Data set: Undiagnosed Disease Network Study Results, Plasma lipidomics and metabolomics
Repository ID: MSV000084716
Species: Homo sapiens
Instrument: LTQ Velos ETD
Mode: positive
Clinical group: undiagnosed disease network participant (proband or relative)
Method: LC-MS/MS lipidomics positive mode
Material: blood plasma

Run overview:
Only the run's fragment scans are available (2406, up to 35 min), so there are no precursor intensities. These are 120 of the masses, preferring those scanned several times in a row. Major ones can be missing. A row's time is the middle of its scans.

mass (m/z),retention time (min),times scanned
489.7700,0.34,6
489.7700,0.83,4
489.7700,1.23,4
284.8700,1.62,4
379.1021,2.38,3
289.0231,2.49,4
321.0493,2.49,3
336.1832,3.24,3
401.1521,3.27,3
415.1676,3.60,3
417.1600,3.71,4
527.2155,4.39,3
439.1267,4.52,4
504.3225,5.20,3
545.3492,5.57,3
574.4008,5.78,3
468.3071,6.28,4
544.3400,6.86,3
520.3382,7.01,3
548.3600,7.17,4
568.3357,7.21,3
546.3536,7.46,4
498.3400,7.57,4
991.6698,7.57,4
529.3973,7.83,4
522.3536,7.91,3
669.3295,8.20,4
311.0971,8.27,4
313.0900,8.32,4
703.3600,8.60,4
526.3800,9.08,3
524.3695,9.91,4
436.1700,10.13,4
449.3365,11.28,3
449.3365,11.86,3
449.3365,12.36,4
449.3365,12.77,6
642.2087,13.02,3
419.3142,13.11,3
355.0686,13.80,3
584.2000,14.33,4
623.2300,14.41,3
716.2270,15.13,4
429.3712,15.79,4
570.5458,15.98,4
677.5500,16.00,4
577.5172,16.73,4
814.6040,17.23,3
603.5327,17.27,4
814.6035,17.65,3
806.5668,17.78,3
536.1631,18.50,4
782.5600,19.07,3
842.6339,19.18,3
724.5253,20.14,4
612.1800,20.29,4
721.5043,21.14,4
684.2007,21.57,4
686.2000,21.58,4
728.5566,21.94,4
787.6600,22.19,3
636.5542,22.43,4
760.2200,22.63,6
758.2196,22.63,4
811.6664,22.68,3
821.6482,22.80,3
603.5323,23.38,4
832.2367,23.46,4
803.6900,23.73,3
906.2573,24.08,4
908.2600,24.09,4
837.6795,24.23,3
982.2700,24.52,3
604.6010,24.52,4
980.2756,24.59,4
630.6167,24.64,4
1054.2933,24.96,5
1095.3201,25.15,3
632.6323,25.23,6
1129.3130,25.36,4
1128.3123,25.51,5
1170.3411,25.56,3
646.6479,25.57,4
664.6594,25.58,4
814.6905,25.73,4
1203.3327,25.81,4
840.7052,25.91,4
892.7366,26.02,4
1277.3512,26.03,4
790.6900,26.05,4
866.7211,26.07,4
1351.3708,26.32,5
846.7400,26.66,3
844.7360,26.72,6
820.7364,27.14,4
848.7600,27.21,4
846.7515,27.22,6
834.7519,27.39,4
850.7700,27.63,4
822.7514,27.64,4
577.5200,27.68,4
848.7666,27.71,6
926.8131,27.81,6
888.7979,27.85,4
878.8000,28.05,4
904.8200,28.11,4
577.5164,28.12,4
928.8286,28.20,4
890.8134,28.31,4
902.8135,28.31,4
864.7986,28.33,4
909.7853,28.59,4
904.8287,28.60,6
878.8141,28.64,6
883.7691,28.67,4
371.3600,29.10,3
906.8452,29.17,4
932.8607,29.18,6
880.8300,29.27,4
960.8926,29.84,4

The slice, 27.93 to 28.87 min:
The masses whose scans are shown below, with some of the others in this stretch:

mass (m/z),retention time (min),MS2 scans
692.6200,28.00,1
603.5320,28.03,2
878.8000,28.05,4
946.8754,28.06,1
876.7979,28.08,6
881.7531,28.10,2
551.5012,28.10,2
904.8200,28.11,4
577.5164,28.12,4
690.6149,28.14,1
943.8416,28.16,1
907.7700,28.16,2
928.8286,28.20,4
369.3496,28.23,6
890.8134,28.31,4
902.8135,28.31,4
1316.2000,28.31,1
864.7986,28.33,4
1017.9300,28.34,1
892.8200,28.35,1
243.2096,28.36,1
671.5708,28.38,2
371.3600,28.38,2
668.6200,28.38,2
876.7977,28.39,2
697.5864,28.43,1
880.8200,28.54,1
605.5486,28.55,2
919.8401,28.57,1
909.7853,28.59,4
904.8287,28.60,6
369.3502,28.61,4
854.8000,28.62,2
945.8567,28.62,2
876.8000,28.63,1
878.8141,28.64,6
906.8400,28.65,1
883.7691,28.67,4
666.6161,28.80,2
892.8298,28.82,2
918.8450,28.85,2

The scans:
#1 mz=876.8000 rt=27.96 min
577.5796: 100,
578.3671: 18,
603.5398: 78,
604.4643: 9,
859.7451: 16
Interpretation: Ion formula probably C55H106NO6+. Estimated probability 0.81.

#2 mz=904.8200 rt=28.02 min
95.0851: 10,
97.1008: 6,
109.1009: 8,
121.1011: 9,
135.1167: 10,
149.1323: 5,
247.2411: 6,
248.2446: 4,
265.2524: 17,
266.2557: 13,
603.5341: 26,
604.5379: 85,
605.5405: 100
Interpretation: Composition C57H108NO6+; not identified further. What was isolated is the M+2 isotope of that ion.

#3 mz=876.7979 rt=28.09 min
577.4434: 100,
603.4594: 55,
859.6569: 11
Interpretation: Composition C55H106NO6+; not identified further. A better scan would help confirm this. Much of the strong signal is not assigned to this ion.

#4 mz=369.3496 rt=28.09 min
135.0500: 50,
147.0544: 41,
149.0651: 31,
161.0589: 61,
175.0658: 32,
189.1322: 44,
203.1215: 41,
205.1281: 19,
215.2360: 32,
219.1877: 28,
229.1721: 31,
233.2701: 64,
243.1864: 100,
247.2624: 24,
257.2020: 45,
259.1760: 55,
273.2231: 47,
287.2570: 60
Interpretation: Composition C27H45+; not identified further. A better scan would help confirm this. Much of the strong signal is not assigned to this ion.

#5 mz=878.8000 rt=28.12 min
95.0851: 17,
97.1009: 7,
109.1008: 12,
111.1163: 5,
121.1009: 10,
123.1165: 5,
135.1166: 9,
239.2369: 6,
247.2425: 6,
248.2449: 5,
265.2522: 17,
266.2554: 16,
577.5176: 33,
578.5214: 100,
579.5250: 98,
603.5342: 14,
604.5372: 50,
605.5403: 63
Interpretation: Fragments with one fitting formula: 135.1166 C10H15+, 123.1165 C9H15+, 121.1009 C9H13+, 109.1008 C8H13+, 97.1009 C7H13+, 95.0851 C7H11+.

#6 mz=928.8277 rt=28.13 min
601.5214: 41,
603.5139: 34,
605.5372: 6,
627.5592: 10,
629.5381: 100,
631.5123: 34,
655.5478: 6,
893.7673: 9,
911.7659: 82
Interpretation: Composition C59H110NO6+; not identified further.

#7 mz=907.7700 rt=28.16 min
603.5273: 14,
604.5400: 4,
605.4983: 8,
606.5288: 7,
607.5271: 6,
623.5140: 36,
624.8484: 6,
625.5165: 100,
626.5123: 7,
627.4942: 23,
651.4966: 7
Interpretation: Ion formula probably C57H104NaO6+.
Assigned peaks:
627.4942 C38H68NaO5+
651.4966 C40H68NaO5+

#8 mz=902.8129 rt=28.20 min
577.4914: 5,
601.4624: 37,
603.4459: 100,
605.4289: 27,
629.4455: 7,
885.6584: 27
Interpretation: Composition C57H108NO6+; not identified further. A better scan would help confirm this. Much of the strong signal is not assigned to this ion.

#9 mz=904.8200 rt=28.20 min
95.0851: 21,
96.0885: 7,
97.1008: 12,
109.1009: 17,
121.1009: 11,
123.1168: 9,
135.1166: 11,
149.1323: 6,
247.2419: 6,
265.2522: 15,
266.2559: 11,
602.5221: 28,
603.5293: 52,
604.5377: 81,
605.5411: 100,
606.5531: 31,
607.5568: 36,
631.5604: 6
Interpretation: Composition C57H108NO6+; not identified further. What was isolated is the M+2 isotope of that ion.

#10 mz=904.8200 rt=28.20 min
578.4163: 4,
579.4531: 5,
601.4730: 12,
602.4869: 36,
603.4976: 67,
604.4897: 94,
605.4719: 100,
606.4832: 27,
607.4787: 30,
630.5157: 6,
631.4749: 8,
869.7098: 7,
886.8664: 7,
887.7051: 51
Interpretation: Ion formula probably C57H108NO6+. Estimated probability 0.87. Class: Glycerolipids. What was isolated is the M+2 isotope of that ion.

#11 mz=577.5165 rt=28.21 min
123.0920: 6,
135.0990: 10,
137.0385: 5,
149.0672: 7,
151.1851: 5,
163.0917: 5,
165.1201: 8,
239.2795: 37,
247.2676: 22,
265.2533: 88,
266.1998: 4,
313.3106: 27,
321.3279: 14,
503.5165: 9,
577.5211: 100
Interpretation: Ion formula probably C37H69O4+. Estimated probability 0.56.
Assigned peaks:
265.2533 C18H33O+
313.3106 C20H41O2+
503.5165 C35H67O+ (loss of C2H2O3)
577.5211 C37H69O4+ (precursor)

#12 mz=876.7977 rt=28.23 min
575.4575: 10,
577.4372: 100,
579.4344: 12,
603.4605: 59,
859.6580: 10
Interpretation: Composition C55H106NO6+; not identified further. A better scan would help confirm this. Much of the strong signal is not assigned to this ion.

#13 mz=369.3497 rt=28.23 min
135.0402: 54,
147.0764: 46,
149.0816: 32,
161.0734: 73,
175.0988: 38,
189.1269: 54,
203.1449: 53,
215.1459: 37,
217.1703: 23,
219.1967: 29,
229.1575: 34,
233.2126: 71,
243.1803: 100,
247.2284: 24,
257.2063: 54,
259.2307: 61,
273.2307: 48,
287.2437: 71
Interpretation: Composition C27H45+; not identified further. A better scan would help confirm this. Much of the strong signal is not assigned to this ion.

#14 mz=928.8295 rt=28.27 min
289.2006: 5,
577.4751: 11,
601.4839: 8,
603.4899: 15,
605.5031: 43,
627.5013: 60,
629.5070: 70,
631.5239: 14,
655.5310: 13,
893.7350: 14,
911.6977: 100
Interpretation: Ion formula probably C59H110NO6+. Much of the strong signal is not assigned to this ion.

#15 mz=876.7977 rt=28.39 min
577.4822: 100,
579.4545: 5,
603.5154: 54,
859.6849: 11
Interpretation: Ion formula probably C55H106NO6+.
Assigned peaks:
577.4822 C36H65O5+

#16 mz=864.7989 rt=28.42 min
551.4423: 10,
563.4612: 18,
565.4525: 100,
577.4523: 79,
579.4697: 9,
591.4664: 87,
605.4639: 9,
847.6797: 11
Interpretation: Ion formula probably C54H106NO6+. A better scan would help confirm this. Much of the strong signal is not assigned to this ion.

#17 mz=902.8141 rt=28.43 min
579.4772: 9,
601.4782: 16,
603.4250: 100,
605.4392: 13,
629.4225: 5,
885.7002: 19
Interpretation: Ion formula probably C57H108NO6+. A better scan would help confirm this. Much of the strong signal is not assigned to this ion.

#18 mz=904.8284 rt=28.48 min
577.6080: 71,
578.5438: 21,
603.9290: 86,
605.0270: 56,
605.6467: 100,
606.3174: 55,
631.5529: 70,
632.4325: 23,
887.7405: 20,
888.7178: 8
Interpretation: Ion formula probably C57H110NO6+.

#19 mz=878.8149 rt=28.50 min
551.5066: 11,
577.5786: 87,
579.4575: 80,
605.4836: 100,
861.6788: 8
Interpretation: Ion formula probably C55H108NO6+. Much of the strong signal is not assigned to this ion.

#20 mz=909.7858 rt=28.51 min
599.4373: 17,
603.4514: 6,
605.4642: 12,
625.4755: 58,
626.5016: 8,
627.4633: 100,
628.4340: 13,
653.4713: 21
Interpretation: Composition C57H106NaO6+; not identified further. A better scan would help confirm this.

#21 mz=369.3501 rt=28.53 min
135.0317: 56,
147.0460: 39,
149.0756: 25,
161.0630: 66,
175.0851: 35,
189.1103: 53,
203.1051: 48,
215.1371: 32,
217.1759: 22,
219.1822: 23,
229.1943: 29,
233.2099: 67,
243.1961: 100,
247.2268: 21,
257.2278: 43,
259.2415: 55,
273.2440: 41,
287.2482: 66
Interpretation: Ion formula probably C27H45+. A better scan would help confirm this. Much of the strong signal is not assigned to this ion.

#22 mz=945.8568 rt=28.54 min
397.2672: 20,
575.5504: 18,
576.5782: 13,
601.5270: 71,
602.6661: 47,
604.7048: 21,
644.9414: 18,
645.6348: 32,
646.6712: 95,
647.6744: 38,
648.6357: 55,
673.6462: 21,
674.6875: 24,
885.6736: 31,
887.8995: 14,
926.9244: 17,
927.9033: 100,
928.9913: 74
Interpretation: Ion formula probably C59H113N2O6+. This ion alone may not settle the call.

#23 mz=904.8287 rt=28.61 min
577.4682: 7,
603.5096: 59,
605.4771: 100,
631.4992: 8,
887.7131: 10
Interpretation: Ion formula probably C57H110NO6+. A better scan would help confirm this. Much of the strong signal is not assigned to this ion.

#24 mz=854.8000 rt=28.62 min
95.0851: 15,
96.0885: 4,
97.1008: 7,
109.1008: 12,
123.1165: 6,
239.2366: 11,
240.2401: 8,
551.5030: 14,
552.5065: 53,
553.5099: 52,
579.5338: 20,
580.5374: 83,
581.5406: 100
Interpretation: Fragments with one fitting formula: 123.1165 C9H15+, 109.1008 C8H13+, 97.1008 C7H13+, 95.0851 C7H11+.

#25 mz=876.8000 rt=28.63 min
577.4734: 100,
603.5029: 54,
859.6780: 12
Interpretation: Ion formula probably C55H106NO6+. A better scan would help confirm this.

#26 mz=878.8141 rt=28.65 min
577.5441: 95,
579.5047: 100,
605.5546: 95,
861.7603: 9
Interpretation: Composition C55H108NO6+; not identified further.

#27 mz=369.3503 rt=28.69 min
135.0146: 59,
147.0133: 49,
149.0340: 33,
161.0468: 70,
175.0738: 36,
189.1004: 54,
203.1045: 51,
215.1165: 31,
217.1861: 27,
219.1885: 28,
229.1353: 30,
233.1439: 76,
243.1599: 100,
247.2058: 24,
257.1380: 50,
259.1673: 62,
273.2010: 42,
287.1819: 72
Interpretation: Composition C27H45+; not identified further. A better scan would help confirm this. Much of the strong signal is not assigned to this ion.

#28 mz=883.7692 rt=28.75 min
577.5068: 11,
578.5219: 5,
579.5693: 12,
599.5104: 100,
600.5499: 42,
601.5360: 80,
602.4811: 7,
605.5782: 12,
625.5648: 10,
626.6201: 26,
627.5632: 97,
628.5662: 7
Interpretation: Composition C55H104NaO6+; not identified further. A better scan would help confirm this.

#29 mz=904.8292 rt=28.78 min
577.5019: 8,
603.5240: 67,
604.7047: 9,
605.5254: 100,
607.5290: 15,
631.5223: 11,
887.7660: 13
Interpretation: Ion formula probably C57H110NO6+. Much of the strong signal is not assigned to this ion.

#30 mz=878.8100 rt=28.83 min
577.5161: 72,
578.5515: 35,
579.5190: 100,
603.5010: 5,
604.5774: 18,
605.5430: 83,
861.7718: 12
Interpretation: Composition C55H108NO6+; not identified further. Estimated probability 0.97. Class: Glycerolipids. A better scan would help confirm this.
Assigned peaks:
577.5161 C37H69O4+
578.5515 C37H72NO3+

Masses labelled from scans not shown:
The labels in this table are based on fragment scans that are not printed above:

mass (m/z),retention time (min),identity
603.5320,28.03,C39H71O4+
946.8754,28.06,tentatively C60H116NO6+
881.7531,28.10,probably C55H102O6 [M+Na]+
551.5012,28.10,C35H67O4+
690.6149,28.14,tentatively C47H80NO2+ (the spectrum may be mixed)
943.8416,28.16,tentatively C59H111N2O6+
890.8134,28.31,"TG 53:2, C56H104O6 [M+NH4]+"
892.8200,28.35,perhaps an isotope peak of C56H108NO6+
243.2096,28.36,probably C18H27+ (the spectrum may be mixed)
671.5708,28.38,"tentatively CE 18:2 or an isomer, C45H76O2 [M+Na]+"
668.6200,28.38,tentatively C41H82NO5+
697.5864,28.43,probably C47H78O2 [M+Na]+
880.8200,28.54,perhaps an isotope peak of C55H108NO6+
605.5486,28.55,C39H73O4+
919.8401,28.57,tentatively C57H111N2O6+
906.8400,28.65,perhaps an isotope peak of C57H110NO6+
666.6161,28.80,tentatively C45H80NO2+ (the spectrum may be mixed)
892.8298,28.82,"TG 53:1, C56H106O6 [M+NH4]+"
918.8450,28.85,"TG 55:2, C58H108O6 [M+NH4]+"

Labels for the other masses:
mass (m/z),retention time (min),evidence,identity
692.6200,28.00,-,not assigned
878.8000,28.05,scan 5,not assigned
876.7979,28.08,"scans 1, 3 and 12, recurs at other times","tentatively C55H106NO6+ (perhaps background, or a peak's tail)"
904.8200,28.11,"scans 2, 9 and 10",perhaps an isotope peak of C57H108NO6+
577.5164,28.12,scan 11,tentatively C37H69O4+
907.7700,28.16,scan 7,tentatively C57H104NaO6+
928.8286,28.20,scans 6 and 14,probably C59H110NO6+
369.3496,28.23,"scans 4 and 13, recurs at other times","probably C27H45+ (the spectrum may be mixed) (perhaps background, or a peak's tail)"
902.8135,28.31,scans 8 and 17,probably C57H108NO6+ (the spectrum may be mixed)
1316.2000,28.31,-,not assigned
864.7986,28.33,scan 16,tentatively C54H106NO6+ (the spectrum may be mixed)
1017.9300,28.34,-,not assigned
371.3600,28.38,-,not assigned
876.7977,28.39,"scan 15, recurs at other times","tentatively C55H106NO6+ (perhaps background, or a peak's tail)"
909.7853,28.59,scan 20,probably C57H106NaO6+
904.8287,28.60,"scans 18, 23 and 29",tentatively C57H110NO6+
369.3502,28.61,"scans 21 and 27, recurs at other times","tentatively C27H45+ (the spectrum may be mixed) (perhaps background, or a peak's tail)"
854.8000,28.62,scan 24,not assigned
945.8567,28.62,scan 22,tentatively C59H113N2O6+
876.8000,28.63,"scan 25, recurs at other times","tentatively C55H106NO6+ (perhaps background, or a peak's tail)"
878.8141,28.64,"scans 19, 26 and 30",tentatively C55H108NO6+ (the spectrum may be mixed)
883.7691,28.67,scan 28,probably C55H104NaO6+